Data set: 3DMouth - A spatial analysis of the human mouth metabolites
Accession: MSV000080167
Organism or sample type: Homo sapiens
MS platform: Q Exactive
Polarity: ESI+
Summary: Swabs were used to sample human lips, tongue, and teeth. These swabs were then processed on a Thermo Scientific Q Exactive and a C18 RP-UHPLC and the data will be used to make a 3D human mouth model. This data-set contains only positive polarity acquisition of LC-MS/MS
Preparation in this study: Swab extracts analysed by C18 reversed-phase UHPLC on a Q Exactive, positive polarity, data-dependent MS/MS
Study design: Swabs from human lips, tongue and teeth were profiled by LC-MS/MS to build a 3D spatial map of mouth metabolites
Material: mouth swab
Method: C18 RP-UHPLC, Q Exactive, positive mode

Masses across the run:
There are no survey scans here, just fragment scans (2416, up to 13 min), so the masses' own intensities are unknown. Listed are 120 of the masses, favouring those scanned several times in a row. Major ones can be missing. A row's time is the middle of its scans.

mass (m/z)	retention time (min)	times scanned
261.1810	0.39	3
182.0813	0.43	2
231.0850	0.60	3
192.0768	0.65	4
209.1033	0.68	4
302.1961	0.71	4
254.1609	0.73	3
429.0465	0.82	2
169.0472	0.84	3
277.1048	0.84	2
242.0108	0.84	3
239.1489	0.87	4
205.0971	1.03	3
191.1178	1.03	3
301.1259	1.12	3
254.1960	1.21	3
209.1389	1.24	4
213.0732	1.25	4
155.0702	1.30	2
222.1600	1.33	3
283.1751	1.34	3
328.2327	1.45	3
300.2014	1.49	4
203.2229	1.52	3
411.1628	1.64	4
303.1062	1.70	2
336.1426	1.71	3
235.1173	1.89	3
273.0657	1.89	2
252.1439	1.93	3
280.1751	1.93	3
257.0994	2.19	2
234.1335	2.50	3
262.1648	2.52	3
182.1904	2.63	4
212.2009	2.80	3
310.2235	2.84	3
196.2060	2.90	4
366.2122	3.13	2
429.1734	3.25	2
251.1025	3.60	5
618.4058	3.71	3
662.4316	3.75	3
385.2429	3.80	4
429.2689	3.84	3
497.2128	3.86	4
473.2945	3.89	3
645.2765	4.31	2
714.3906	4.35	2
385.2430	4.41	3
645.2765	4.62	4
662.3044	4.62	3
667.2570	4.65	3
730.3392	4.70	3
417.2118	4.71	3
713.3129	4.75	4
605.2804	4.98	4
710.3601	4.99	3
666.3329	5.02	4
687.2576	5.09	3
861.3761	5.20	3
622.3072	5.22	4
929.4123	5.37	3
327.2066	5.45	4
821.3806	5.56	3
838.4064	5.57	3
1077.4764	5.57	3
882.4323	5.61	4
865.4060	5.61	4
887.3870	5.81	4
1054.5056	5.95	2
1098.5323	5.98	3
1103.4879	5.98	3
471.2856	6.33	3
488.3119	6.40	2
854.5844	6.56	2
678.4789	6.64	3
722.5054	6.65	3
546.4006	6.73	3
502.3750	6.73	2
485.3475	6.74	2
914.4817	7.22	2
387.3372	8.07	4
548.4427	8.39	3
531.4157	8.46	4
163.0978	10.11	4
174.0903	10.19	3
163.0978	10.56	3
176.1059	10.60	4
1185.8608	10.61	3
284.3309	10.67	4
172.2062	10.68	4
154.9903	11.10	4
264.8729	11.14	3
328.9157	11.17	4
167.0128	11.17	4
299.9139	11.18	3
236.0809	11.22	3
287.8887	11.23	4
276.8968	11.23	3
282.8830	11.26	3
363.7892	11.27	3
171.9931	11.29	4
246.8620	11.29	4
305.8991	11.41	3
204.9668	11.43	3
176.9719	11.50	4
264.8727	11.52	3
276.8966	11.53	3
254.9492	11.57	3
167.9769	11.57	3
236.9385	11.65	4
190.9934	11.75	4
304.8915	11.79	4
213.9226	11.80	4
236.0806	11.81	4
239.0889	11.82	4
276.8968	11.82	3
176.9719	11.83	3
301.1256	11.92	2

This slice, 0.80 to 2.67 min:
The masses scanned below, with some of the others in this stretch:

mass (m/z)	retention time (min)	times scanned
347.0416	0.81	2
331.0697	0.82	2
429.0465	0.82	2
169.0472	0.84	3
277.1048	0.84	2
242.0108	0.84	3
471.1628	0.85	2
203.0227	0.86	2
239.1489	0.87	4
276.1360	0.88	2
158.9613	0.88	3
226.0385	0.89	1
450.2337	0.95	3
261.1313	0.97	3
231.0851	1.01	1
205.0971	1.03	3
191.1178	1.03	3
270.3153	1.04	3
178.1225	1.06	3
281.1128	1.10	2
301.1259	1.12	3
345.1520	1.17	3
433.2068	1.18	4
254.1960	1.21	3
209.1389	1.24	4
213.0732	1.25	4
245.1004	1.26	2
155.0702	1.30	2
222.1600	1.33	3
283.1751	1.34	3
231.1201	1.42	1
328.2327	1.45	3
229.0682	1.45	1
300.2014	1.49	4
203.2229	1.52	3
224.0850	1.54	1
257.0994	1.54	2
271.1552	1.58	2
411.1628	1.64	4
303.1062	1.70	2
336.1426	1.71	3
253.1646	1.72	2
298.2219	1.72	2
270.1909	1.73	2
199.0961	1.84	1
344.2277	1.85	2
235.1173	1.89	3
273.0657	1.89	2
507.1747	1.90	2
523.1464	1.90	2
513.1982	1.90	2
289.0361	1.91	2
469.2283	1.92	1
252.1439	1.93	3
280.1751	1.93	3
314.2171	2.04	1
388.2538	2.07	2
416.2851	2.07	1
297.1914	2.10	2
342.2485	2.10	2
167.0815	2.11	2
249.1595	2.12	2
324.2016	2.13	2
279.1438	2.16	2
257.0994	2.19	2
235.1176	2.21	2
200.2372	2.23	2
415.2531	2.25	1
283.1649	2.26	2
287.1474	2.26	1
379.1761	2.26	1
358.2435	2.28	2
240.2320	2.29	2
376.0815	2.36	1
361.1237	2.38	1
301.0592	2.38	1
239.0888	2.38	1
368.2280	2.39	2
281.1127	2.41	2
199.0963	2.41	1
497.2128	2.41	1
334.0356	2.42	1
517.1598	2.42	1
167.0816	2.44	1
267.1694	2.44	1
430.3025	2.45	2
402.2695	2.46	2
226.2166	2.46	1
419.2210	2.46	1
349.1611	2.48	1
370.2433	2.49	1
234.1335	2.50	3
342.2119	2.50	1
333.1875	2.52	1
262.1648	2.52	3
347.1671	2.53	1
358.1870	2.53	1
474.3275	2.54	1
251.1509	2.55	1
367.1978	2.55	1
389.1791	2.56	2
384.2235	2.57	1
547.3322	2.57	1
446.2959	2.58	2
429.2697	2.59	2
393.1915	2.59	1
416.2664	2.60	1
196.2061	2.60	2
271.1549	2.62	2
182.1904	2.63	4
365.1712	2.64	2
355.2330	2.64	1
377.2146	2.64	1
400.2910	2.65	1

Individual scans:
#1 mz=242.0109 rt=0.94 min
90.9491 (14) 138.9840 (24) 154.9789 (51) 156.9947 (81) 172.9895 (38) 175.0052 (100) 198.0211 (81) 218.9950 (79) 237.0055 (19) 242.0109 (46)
Probably not a sample metabolite as such: iron adduct ion, FeC8H12NO4+. (p = 0.91)

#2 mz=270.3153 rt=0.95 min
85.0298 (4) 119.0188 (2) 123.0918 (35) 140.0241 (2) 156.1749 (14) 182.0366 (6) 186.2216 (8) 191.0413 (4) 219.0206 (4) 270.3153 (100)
Best ion formula, uncertain: C18H40N+.

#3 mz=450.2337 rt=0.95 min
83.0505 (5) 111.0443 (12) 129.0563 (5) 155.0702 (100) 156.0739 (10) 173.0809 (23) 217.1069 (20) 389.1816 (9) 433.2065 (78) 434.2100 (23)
[M+NH4]+ of C20H32O10, probably 1,4,7,14,17,20-hexaoxacyclohexacosane-8,13,21,26-tetrone, O=C1CCCCC(=O)OCCOCCOC(=O)CCCCC(=O)OCCOCCO1. (p = 0.74).
Assigned peaks: 83.0505: C5H7O+; 111.0443: C6H7O2+; 129.0563: C6H9O3+; 217.1069: C10H17O5+; 389.1816: C18H29O9+ (C2H7NO lost); 433.2065: C20H33O10+ (NH3 lost)
Possible structures for C20H32O10 [M+NH4]+ (probability): 1,4,7,14,17,20-hexaoxacyclohexacosane-8,13,21,26-tetrone, O=C1CCCCC(=O)OCCOCCOC(=O)CCCCC(=O)OCCOCCO1 74%; something else 26%

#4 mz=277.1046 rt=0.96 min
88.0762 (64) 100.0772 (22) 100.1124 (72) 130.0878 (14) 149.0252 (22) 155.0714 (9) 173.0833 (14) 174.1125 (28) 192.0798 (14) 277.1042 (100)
Best ion formula, uncertain: C10H22KO6+. This ion alone may not settle the call. Some main peaks are unassigned, so the spectrum may be mixed.

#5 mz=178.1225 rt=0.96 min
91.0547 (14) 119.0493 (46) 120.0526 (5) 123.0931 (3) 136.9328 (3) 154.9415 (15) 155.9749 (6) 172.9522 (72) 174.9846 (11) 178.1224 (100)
Best ion formula, uncertain: C11H16NO+.

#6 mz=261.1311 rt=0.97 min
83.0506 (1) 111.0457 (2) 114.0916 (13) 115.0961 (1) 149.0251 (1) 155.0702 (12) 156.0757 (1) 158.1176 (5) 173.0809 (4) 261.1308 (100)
The ion is C10H22NaO6+. This ion alone may not settle the call.

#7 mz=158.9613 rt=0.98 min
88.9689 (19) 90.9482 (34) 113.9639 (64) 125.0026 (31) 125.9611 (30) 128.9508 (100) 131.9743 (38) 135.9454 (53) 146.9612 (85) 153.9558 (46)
Reads as salt cluster ion. (p = 0.80)

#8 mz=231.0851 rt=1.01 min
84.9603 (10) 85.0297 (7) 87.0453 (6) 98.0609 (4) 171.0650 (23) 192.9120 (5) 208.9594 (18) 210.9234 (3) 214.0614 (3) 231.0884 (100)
Likely formula C9H12N4O2 ([M+Na]+, ion C9H12N4NaO2+). This scan alone may not settle the call. (p = 0.82).
Assigned peaks: 85.0297: C4H5O2+; 87.0453: C4H7O2+; 98.0609: C5H8NO+; 171.0650: C7H8N4Na+ (C2H4O2 lost); 214.0614: C9H9N3NaO2+ (NH3 lost); 231.0884: C9H12N4NaO2+ precursor

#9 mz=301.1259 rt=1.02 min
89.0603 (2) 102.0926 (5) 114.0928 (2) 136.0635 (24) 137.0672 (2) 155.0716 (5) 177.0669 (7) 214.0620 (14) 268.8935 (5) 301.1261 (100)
Likely formula C13H18N4O3 ([M+Na]+, ion C13H18N4NaO3+). This ion alone may not settle the call. (p = 0.80).
Assigned peaks: 102.0926: C5H12NO+; 114.0928: C6H12NO+; 214.0620: C11H8N3O2+; 301.1261: C13H18N4NaO3+ precursor

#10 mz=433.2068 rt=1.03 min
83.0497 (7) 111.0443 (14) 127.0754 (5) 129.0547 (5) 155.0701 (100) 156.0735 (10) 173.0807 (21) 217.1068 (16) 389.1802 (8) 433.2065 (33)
[M+H]+ of C20H32O10; best candidate, uncertain: 1,4,7,14,17,20-hexaoxacyclohexacosane-8,13,21,26-tetrone, O=C1CCCCC(=O)OCCOCCOC(=O)CCCCC(=O)OCCOCCO1. (p = 0.67).
Assigned peaks: 83.0497: C5H7O+; 111.0443: C6H7O2+; 127.0754: C7H11O2+; 129.0547: C6H9O3+; 217.1068: C10H17O5+; 389.1802: C18H29O9+ (C2H4O lost); 433.2065: C20H33O10+ precursor
Possible structures for C20H32O10 [M+H]+ (probability): 1,4,7,14,17,20-hexaoxacyclohexacosane-8,13,21,26-tetrone, O=C1CCCCC(=O)OCCOCCOC(=O)CCCCC(=O)OCCOCCO1 67%; something else 33%

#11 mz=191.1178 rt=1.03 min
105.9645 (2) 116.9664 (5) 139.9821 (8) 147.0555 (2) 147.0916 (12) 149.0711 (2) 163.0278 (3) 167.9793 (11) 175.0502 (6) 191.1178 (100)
Best ion formula, uncertain: C11H15N2O+. This scan alone may not settle the call.

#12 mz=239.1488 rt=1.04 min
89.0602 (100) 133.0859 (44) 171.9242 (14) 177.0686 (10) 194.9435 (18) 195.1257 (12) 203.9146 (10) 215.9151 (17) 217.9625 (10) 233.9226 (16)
[M+H]+ of C10H22O6, probably pentaethylene glycol, OCCOCCOCCOCCOCCO. (p = 0.74). Class: Organooxygen compounds.
Assigned peaks: 89.0602: C4H9O2+ (*CCOCCO)
Possible structures for C10H22O6 [M+H]+ (probability): pentaethylene glycol, OCCOCCOCCOCCOCCO 74%; something else 26%

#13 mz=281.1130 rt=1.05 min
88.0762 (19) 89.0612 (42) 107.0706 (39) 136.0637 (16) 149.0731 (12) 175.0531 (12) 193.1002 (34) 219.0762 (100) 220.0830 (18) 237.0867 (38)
Best ion formula, uncertain: C13H17N2O5+. This scan alone may not settle the call. (p = 0.73).
Assigned peaks: 88.0762: C4H10NO+; 89.0612: C4H9O2+; 107.0706: C4H11O3+; 149.0731: C8H9N2O+; 219.0762: C11H11N2O3+ (C2H6O2 lost); 237.0867: C11H13N2O4+ (C2H4O lost)
Possible structures for C13H18N2O6 [M+H-H2O]+ (probability): Cc1ccc(NC(=O)OCCO)cc1NC(=O)OCCO 16%; something else 84%

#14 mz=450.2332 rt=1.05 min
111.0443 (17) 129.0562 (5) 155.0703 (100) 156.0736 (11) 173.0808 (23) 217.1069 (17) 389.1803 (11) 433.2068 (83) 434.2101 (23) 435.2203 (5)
[M+NH4]+ of C20H32O10, probably 1,4,7,14,17,20-hexaoxacyclohexacosane-8,13,21,26-tetrone, O=C1CCCCC(=O)OCCOCCOC(=O)CCCCC(=O)OCCOCCO1. (p = 0.74). Class: Carboxylic acids and derivatives.
Assigned peaks: 111.0443: C6H7O2+; 129.0562: C6H9O3+; 217.1069: C10H17O5+; 389.1803: C18H29O9+ (C2H7NO lost); 433.2068: C20H33O10+ (NH3 lost)
Possible structures for C20H32O10 [M+NH4]+ (probability): 1,4,7,14,17,20-hexaoxacyclohexacosane-8,13,21,26-tetrone, O=C1CCCCC(=O)OCCOCCOC(=O)CCCCC(=O)OCCOCCO1 74%; something else 26%

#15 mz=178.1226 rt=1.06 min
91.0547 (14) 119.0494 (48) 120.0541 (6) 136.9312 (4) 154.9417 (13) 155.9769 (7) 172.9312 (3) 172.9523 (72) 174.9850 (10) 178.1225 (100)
Best ion formula, uncertain: C11H16NO+.

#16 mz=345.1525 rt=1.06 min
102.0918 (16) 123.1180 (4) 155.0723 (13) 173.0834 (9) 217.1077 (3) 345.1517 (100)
Best ion formula, uncertain: C14H26NaO8+. This ion alone may not settle the call.

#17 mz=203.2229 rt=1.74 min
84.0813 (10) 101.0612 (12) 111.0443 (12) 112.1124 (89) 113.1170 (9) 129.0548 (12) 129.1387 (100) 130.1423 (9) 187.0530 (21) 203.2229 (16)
Spermine, NCCCNCCCCNCCCN; C10H26N4, [M+H]+. No standard was run. Some main peaks are unassigned, so the spectrum may be mixed.

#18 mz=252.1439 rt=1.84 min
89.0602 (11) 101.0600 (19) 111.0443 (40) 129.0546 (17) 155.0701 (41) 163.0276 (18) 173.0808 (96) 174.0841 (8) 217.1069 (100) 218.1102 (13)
Tentatively 6-[2-(2-hydroxyethoxy)ethoxy]-6-oxohexanoic acid, O=C(O)CCCCC(=O)OCCOCCO or a related isomer (C10H18O6, [M+NH4]+). (p = 0.52).
Assigned peaks: 89.0602: C4H9O2+; 101.0600: C5H9O2+; 111.0443: C6H7O2+; 129.0546: C6H9O3+; 217.1069: C10H17O5+ (H2O + NH3 lost)
Possible structures for C10H18O6 [M+NH4]+ (probability): 6-[2-(2-hydroxyethoxy)ethoxy]-6-oxohexanoic acid, O=C(O)CCCCC(=O)OCCOCCO 41%; bis(2-hydroxyethyl) hexanedioate, O=C(CCCCC(=O)OCCO)OCCO 22%; bis(2-hydroxyethyl) 3-methylpentanedioate, CC(CC(=O)OCCO)CC(=O)OCCO 4%; something else 33%

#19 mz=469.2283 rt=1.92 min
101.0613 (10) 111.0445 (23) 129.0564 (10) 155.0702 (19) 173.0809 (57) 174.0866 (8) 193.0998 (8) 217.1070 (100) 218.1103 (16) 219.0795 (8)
Appears at about the same time as scan 18, and the two masses fit one molecule, C10H18O6, as [M+NH4]+ there and [2M+H]+ here. That would make the ion C20H37O12+.
Assigned peaks: 101.0613: C5H9O2+; 111.0445: C6H7O2+; 129.0564: C6H9O3+; 193.0998: C15H13+; 217.1070: C10H17O5+; 219.0795: C16H11O+

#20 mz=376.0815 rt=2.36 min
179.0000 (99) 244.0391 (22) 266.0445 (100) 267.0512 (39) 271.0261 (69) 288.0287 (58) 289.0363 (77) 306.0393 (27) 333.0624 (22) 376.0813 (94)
Losses from the precursor: C5H8O4 to 244.0391. Formula candidates: C13H18N3O8S+, score 0.42. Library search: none.

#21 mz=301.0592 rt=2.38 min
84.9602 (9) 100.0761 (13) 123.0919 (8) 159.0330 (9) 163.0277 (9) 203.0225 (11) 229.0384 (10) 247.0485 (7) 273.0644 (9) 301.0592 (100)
Reads as metal adduct ion. (p = 0.79)

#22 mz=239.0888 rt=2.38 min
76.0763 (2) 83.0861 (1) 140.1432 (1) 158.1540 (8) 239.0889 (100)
The ion is C10H16NaO5+. This ion alone may not settle the call.

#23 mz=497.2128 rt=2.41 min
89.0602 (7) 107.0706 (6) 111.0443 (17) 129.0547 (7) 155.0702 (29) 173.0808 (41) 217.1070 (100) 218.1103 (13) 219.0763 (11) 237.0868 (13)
Probably not a sample metabolite as such: magnesium adduct ion, MgC17H37N4O9S+. This scan alone may not settle the call. (p = 0.74)

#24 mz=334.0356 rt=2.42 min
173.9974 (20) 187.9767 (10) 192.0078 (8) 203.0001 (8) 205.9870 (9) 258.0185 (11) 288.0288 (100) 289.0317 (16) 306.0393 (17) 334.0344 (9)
Probably not a sample metabolite as such: iron adduct ion, FeC11H18O8+. (p = 0.80)

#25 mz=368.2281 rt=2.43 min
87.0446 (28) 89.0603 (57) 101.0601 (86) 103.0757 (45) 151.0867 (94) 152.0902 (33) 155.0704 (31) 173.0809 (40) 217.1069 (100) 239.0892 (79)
By mass alone: 89.0603 C4H9O2+, 87.0446 C4H7O2+. Possible markers: 89.0603 (polyethylene glycol unit). No formula scored well. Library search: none.

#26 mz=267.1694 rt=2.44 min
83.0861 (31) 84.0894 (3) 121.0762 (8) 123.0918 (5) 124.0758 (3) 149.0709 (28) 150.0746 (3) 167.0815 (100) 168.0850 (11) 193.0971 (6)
Best ion formula, uncertain: C14H23N2O3+. (p = 0.86).
Assigned peaks: 83.0861: C6H11+; 121.0762: C7H9N2+; 123.0918: C7H11N2+; 149.0709: C8H9N2O+; 167.0815: C8H11N2O2+; 193.0971: C10H13N2O2+ (C4H10O lost)

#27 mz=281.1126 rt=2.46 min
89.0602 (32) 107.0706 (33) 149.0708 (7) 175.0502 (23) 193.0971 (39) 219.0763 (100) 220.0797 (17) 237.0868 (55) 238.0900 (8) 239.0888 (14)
Formula candidates: C13H17N2O5+, score 0.50. Top candidate: [M+H]+ of C13H16N2O5. Under C13H17N2O5+: assigned ions: 237.0868 C11H13N2O4+, 219.0763 C11H11N2O3+, 193.0971 C10H13N2O2+, 175.0502 C9H7N2O2+, 149.0708 C8H9N2O+, 107.0706 C4H11O3+, 89.0602 C4H9O2+. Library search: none.

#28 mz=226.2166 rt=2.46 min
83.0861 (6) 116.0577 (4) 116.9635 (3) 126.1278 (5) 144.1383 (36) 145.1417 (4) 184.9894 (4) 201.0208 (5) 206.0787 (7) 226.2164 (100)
Likely formula C14H27NO ([M+H]+, ion C14H28NO+). (p = 0.89).
Assigned peaks: 83.0861: C6H11+; 126.1278: C8H16N+; 144.1383: C8H18NO+ (C6H10 lost); 226.2164: C14H28NO+ precursor
Possible structures for C14H27NO [M+H]+ (probability): 2-(dicyclohexylamino)ethanol, OCCN(C1CCCCC1)C1CCCCC1 27%; N-cyclohexyloctanamide, CCCCCCCC(=O)NC1CCCCC1 5%; something else 68%

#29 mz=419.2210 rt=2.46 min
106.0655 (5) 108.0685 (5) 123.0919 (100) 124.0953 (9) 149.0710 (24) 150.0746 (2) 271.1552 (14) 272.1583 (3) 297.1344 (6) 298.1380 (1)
Tentatively Cc1ccc(NC(=O)NC(C)c2ccccn2)cc1NC(=O)NC(C)c1ccccn1 or a related isomer (C23H26N6O2, [M+H]+). (p = 0.51).
Assigned peaks: 106.0655: C7H8N+; 123.0919: C7H11N2+; 149.0710: C8H9N2O+; 271.1552: C15H19N4O+; 297.1344: C16H17N4O2+

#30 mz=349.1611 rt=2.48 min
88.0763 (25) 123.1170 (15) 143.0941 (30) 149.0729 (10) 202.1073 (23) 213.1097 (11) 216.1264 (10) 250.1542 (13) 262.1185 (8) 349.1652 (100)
Formula candidates: C14H25N2O8+, score 0.52. Top candidate: [M+H]+ of C14H24N2O8. Under C14H25N2O8+: fragment formulas: 213.1097 C6H17N2O6+, 202.1073 C9H16NO4+, 149.0729 C8H9N2O+, 123.1170 C9H15+, 88.0763 C4H10NO+. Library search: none.

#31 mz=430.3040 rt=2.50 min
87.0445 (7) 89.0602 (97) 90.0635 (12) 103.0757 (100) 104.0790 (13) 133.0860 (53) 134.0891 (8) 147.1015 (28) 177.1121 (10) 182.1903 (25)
By mass alone: 89.0602 C4H9O2+, 87.0445 C4H7O2+. Possible markers: 89.0602 (polyethylene glycol unit). No formula scored well. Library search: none.

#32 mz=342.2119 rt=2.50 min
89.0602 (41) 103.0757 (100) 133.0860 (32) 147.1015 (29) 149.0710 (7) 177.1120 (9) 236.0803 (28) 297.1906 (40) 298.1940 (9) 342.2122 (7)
Tentatively COCCOCCOCCOCCOCCOCCOC=O or a related isomer (C14H28O8, [M+NH4]+). (p = 0.51).
Assigned peaks: 89.0602: C4H9O2+; 103.0757: C5H11O2+; 147.1015: C7H15O3+; 177.1120: C8H17O4+; 297.1906: C13H29O7+ (CH3NO lost); 342.2122: C14H32NO8+ precursor
Possible structures for C14H28O8 [M+NH4]+ (probability): COCCOCCOCCOCCOCCOCCOC=O 33%; something else 67%

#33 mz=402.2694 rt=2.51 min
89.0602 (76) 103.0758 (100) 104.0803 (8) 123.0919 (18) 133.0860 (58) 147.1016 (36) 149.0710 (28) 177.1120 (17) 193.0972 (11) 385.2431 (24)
[M+NH4]+ of C17H36O9, probably COCCOCCOCCOCCOCCOCCOCCOCCO. (p = 0.76).
Assigned peaks: 89.0602: C4H9O2+; 103.0758: C5H11O2+ (*CCOCCOC); 147.1016: C7H15O3+ (*CCOCCOCCOC); 177.1120: C8H17O4+; 385.2431: C17H37O9+ (NH3 lost)
Possible structures for C17H36O9 [M+NH4]+ (probability): COCCOCCOCCOCCOCCOCCOCCOCCO 76%; something else 24%

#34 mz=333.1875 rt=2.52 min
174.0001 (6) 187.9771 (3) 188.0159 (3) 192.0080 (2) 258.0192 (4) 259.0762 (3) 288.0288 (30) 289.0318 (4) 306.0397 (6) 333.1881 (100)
Best ion formula, uncertain: C14H30NaO7+. This ion alone may not settle the call.

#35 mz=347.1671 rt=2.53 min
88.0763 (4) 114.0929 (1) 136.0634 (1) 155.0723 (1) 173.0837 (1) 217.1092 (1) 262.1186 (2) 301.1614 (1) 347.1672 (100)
Comes out with scan 32, and the two masses fit one molecule, C14H28O8, as [M+NH4]+ there and [M+Na]+ here. That would make the ion C14H28NaO8+.

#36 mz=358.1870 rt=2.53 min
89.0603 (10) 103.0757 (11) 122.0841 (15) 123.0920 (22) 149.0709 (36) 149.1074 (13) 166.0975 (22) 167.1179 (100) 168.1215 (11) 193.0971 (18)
Likely formula C18H23N5O3 ([M+H]+, ion C18H24N5O3+). (p = 0.86).
Assigned peaks: 103.0757: C5H11O2+; 123.0920: C7H11N2+; 149.0709: C8H9N2O+; 149.1074: C9H13N2+; 166.0975: C8H12N3O+; 167.1179: C9H15N2O+; 193.0971: C10H13N2O2+

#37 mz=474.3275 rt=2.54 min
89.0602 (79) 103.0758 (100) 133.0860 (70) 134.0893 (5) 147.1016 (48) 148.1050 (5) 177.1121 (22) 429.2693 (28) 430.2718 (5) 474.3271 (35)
Likely formula C21H44O10 ([M+NH4]+, ion C21H48NO10+). This scan alone may not settle the call. (p = 0.90).
Assigned peaks: 89.0602: C4H9O2+; 103.0758: C5H11O2+; 147.1016: C7H15O3+; 177.1121: C8H17O4+; 429.2693: C19H41O10+ (C2H7N lost); 474.3271: C21H48NO10+ precursor

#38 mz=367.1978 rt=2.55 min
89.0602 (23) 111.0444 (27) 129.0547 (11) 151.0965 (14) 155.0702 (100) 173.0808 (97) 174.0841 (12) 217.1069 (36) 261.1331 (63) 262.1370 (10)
Likely formula C16H30O9 ([M+H]+, ion C16H31O9+). (p = 1.00).
Assigned peaks: 89.0602: C4H9O2+; 111.0444: C6H7O2+; 129.0547: C6H9O3+; 151.0965: C6H15O4+; 217.1069: C10H17O5+; 261.1331: C12H21O6+
Possible structures for C16H30O9 [M+H]+ (probability): O=C(O)CCCCC(=O)OCCOCCOCCOCCOCCO 16%; O=C(CCCCC(=O)OCCOCCOCCO)OCCOCCO (in silico) 6%; something else 78%

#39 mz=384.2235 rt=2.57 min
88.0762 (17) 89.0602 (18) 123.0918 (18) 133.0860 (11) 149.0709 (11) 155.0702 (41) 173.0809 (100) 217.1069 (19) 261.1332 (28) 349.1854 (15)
Comes out with scan 38, and the two masses fit one molecule, C16H30O9, as [M+H]+ there and [M+NH4]+ here. That would make the ion C16H34NO9+.
Assigned peaks: 89.0602: C4H9O2+; 349.1854: C16H29O8+ (H2O + NH3 lost)
Possible structures for C16H30O9 [M+NH4]+ (probability): O=C(O)CCCCC(=O)OCCOCCOCCOCCOCCO 52%; something else 48%

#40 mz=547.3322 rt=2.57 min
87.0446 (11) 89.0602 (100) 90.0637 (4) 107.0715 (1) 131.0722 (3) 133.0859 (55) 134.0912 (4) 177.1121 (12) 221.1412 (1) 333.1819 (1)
[M+H]+ of C24H50O13, probably dodecaethylene glycol, OCCOCCOCCOCCOCCOCCOCCOCCOCCOCCOCCOCCO. (p = 0.84).
Assigned peaks: 87.0446: C4H7O2+; 89.0602: C4H9O2+ (*CCOCCO); 177.1121: C8H17O4+ (*CCOCCOCCOCCO)
Possible structures for C24H50O13 [M+H]+ (probability): dodecaethylene glycol, OCCOCCOCCOCCOCCOCCOCCOCCOCCOCCOCCOCCO 84%; something else 16%

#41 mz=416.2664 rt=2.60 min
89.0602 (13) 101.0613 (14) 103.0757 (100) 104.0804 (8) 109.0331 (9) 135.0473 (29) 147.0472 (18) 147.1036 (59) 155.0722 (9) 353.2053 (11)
Best ion formula, uncertain: C21H38NO7+. The call may need more than this one scan. (p = 0.64).
Assigned peaks: 89.0602: C4H9O2+; 101.0613: C5H9O2+; 103.0757: C5H11O2+; 147.1036: C7H15O3+

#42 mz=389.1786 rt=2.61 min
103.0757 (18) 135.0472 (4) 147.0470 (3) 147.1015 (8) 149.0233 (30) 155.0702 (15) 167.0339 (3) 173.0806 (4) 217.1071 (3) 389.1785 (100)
[M+H]+ of C18H28O9; best candidate, uncertain: 1,4,7,14,17-pentaoxacyclotricosane-8,13,18,23-tetrone, O=C1CCCCC(=O)OCCOC(=O)CCCCC(=O)OCCOCCO1. This scan alone may not settle the call. (p = 0.59).
Assigned peaks: 103.0757: C5H11O2+; 147.1015: C7H15O3+; 149.0233: C8H5O3+; 167.0339: C8H7O4+; 217.1071: C10H17O5+; 389.1785: C18H29O9+ precursor
Possible structures for C18H28O9 [M+H]+ (probability): 1,4,7,14,17-pentaoxacyclotricosane-8,13,18,23-tetrone, O=C1CCCCC(=O)OCCOC(=O)CCCCC(=O)OCCOCCO1 59%; something else 41%

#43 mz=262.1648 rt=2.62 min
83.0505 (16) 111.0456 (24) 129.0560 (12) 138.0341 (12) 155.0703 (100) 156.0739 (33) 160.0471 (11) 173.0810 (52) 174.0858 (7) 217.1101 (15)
Best ion formula, uncertain: C12H24NO5+. This scan alone may not settle the call.

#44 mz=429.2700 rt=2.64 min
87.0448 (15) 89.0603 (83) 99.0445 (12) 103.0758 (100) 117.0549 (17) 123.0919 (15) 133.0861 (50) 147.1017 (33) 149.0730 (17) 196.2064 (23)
Tentatively nonaethylene glycol monomethyl ether, COCCOCCOCCOCCOCCOCCOCCOCCOCCO or a related isomer (C19H40O10, [M+H]+). (p = 0.50).
Assigned peaks: 87.0448: C4H7O2+; 89.0603: C4H9O2+; 99.0445: C5H7O2+; 103.0758: C5H11O2+; 117.0549: C5H9O3+; 147.1017: C7H15O3+
Possible structures for C19H40O10 [M+H]+ (probability): nonaethylene glycol monomethyl ether, COCCOCCOCCOCCOCCOCCOCCOCCOCCO 34%; something else 66%

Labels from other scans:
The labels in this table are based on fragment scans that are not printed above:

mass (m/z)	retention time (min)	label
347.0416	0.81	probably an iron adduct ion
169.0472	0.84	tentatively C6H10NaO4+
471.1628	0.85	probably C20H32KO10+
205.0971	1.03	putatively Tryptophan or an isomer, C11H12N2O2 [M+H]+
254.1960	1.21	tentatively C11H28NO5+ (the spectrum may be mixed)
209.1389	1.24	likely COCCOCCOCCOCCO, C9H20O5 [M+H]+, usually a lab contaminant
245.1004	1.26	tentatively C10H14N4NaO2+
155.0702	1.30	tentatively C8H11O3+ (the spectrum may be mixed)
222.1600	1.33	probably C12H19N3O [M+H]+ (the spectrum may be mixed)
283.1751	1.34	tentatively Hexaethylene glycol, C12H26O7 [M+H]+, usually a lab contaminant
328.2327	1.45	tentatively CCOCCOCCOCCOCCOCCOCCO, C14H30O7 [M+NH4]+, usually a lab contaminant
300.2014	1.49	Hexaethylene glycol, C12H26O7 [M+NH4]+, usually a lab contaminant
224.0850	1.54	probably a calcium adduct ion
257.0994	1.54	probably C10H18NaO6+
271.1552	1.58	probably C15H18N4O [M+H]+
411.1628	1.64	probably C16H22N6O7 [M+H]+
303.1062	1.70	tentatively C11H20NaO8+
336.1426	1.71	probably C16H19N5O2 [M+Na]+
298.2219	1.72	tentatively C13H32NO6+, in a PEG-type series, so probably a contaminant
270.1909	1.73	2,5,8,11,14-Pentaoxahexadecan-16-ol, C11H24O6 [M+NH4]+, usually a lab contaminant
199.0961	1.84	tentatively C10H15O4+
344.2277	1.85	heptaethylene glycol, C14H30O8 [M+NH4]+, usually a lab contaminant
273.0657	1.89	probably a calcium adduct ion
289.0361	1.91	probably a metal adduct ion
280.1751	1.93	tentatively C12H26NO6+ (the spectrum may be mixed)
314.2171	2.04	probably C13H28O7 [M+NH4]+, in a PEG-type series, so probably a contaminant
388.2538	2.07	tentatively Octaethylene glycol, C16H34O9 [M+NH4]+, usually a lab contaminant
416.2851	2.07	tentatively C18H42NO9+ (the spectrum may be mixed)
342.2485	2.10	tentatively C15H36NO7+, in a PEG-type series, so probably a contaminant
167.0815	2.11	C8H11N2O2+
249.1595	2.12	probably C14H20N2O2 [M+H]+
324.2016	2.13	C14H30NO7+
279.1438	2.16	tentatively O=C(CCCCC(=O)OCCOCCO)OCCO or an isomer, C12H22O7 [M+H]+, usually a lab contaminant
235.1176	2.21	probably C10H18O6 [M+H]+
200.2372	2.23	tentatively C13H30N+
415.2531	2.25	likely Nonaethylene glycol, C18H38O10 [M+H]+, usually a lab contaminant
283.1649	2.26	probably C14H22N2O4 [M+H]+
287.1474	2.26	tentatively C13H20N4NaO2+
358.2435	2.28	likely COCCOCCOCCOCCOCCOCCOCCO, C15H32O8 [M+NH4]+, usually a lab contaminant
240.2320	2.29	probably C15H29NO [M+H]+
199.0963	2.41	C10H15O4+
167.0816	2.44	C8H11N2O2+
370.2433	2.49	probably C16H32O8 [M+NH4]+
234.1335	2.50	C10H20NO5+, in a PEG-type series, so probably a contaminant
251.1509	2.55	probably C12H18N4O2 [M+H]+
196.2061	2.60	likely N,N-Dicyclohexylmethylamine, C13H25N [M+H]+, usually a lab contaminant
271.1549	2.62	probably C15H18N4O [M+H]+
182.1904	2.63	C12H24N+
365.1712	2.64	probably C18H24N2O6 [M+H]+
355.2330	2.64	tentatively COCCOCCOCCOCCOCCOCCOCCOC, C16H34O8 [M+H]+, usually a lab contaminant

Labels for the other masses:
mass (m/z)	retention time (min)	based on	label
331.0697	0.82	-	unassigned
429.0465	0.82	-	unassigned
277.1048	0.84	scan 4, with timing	probably [M+K]+ of the molecule that gives 239.1489 (likely pentaethylene glycol), usually a lab contaminant
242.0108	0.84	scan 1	probably an iron adduct ion
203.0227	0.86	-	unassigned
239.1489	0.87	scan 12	likely pentaethylene glycol, C10H22O6 [M+H]+, usually a lab contaminant
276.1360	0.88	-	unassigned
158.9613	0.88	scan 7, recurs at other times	probably a salt cluster ion (perhaps background, or a peak's tail)
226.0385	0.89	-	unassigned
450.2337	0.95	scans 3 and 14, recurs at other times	likely 1,4,7,14,17,20-hexaoxacyclohexacosane-8,13,21,26-tetrone, C20H32O10 [M+NH4]+, usually a lab contaminant (perhaps background, or a peak's tail)
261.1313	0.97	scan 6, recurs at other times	probably C10H22NaO6+ (perhaps background, or a peak's tail)
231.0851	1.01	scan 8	probably C9H12N4O2 [M+Na]+
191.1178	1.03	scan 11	tentatively C11H15N2O+
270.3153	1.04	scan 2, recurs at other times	tentatively C18H40N+ (perhaps background, or a peak's tail)
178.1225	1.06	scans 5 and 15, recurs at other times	tentatively C11H16NO+ (perhaps background, or a peak's tail)
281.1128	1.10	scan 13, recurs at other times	tentatively C13H17N2O5+ (perhaps background, or a peak's tail)
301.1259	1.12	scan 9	probably C13H18N4O3 [M+Na]+
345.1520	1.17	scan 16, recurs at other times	tentatively C14H26NaO8+ (perhaps background, or a peak's tail)
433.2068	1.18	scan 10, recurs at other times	tentatively 1,4,7,14,17,20-hexaoxacyclohexacosane-8,13,21,26-tetrone, C20H32O10 [M+H]+, usually a lab contaminant (perhaps background, or a peak's tail)
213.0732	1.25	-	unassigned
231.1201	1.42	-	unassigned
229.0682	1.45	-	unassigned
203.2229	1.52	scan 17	likely Spermine, C10H26N4 [M+H]+ (the spectrum may be mixed)
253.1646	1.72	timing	probably [M+H]+ of the molecule that gives 270.1909 (2,5,8,11,14-Pentaoxahexadecan-16-ol), usually a lab contaminant
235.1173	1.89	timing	probably [M+H]+ of the molecule that gives 252.1439 (C10H18O6), usually a lab contaminant
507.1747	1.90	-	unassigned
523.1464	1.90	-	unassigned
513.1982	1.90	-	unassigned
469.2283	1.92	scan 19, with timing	probably [2M+H]+ of the molecule that gives 252.1439 (C10H18O6), usually a lab contaminant
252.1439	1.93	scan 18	tentatively 6-[2-(2-hydroxyethoxy)ethoxy]-6-oxohexanoic acid or an isomer, C10H18O6 [M+NH4]+, usually a lab contaminant
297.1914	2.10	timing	probably [M+H]+ of the molecule that gives 314.2171 (C13H28O7), in a PEG-type series, so probably a contaminant
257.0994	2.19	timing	probably [M+Na]+ of the molecule that gives 235.1176 (C10H18O6)
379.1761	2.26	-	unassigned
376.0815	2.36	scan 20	unassigned
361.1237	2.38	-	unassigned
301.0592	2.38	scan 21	probably a metal adduct ion
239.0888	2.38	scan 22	probably C10H16NaO5+
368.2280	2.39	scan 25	unassigned
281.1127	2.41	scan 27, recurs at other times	unassigned (perhaps background, or a peak's tail)
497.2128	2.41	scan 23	probably a magnesium adduct ion
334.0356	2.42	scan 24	probably an iron adduct ion
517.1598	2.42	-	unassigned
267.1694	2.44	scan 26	tentatively C14H23N2O3+
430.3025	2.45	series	likely an ethoxylated polymer, one of a series 44.026 Da apart in neutral mass
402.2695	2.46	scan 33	likely COCCOCCOCCOCCOCCOCCOCCOCCO, C17H36O9 [M+NH4]+, usually a lab contaminant
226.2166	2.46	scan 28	probably C14H27NO [M+H]+
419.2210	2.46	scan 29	tentatively Cc1ccc(NC(=O)NC(C)c2ccccn2)cc1NC(=O)NC(C)c1ccccn1 or an isomer, C23H26N6O2 [M+H]+
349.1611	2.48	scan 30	unassigned
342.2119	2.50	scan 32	tentatively COCCOCCOCCOCCOCCOCCOC=O or an isomer, C14H28O8 [M+NH4]+, usually a lab contaminant
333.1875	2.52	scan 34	tentatively C14H30NaO7+
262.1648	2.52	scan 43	tentatively C12H24NO5+
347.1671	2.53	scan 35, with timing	probably [M+Na]+ of the molecule that gives 342.2119 (tentatively COCCOCCOCCOCCOCCOCCOC=O or an isomer), usually a lab contaminant
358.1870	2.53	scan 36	probably C18H23N5O3 [M+H]+
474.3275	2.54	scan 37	probably C21H44O10 [M+NH4]+, in a PEG-type series, so probably a contaminant
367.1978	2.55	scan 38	probably C16H30O9 [M+H]+
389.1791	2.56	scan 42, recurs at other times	tentatively 1,4,7,14,17-pentaoxacyclotricosane-8,13,18,23-tetrone, C18H28O9 [M+H]+, usually a lab contaminant (perhaps background, or a peak's tail)
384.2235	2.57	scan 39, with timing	probably [M+NH4]+ of the molecule that gives 367.1978 (C16H30O9)
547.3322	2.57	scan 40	likely dodecaethylene glycol, C24H50O13 [M+H]+, usually a lab contaminant
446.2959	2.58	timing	probably [M+NH4]+ of the molecule that gives 429.2697 (tentatively nonaethylene glycol monomethyl ether or an isomer), usually a lab contaminant
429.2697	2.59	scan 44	tentatively nonaethylene glycol monomethyl ether or an isomer, C19H40O10 [M+H]+, usually a lab contaminant
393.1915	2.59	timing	probably [M+K]+ of the molecule that gives 355.2330 (tentatively COCCOCCOCCOCCOCCOCCOCCOC), usually a lab contaminant
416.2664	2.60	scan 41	tentatively C21H38NO7+
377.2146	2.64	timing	probably [M+Na]+ of the molecule that gives 355.2330 (tentatively COCCOCCOCCOCCOCCOCCOCCOC), usually a lab contaminant
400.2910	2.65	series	likely an ethoxylated polymer, one of a series 44.026 Da apart in neutral mass

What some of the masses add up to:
- At 0.87 min, 2 masses probably come from one molecule, likely pentaethylene glycol (C10H22O6), usually a lab contaminant: 239.1489 [M+H]+ and 277.1048 [M+K]+.
- At 1.73 min, 2 masses probably come from one molecule, 2,5,8,11,14-Pentaoxahexadecan-16-ol (C11H24O6), usually a lab contaminant: 270.1909 [M+NH4]+ and 253.1646 [M+H]+.
- At 1.93 min, 3 masses probably come from one molecule, tentatively 6-[2-(2-hydroxyethoxy)ethoxy]-6-oxohexanoic acid or an isomer (C10H18O6), usually a lab contaminant: 252.1439 [M+NH4]+, 235.1173 [M+H]+ and 469.2283 [2M+H]+.
- At 2.04 min, 2 masses probably come from one molecule, C13H28O7, in a PEG-type series, so probably a contaminant: 314.2171 [M+NH4]+ and 297.1914 [M+H]+.
- At 2.21 min, 2 masses probably come from one molecule, C10H18O6: 235.1176 [M+H]+ and 257.0994 [M+Na]+.
- At 2.50 min, 2 masses probably come from one molecule, tentatively COCCOCCOCCOCCOCCOCCOC=O or an isomer (C14H28O8), usually a lab contaminant: 342.2119 [M+NH4]+ and 347.1671 [M+Na]+.
- At 2.55 min, 2 masses probably come from one molecule, C16H30O9: 367.1978 [M+H]+ and 384.2235 [M+NH4]+.
- At 2.59 min, 2 masses probably come from one molecule, tentatively nonaethylene glycol monomethyl ether or an isomer (C19H40O10), usually a lab contaminant: 429.2697 [M+H]+ and 446.2959 [M+NH4]+.
- At 2.64 min, 3 masses probably come from one molecule, tentatively COCCOCCOCCOCCOCCOCCOCCOC (C16H34O8), usually a lab contaminant: 355.2330 [M+H]+, 377.2146 [M+Na]+ and 393.1915 [M+K]+.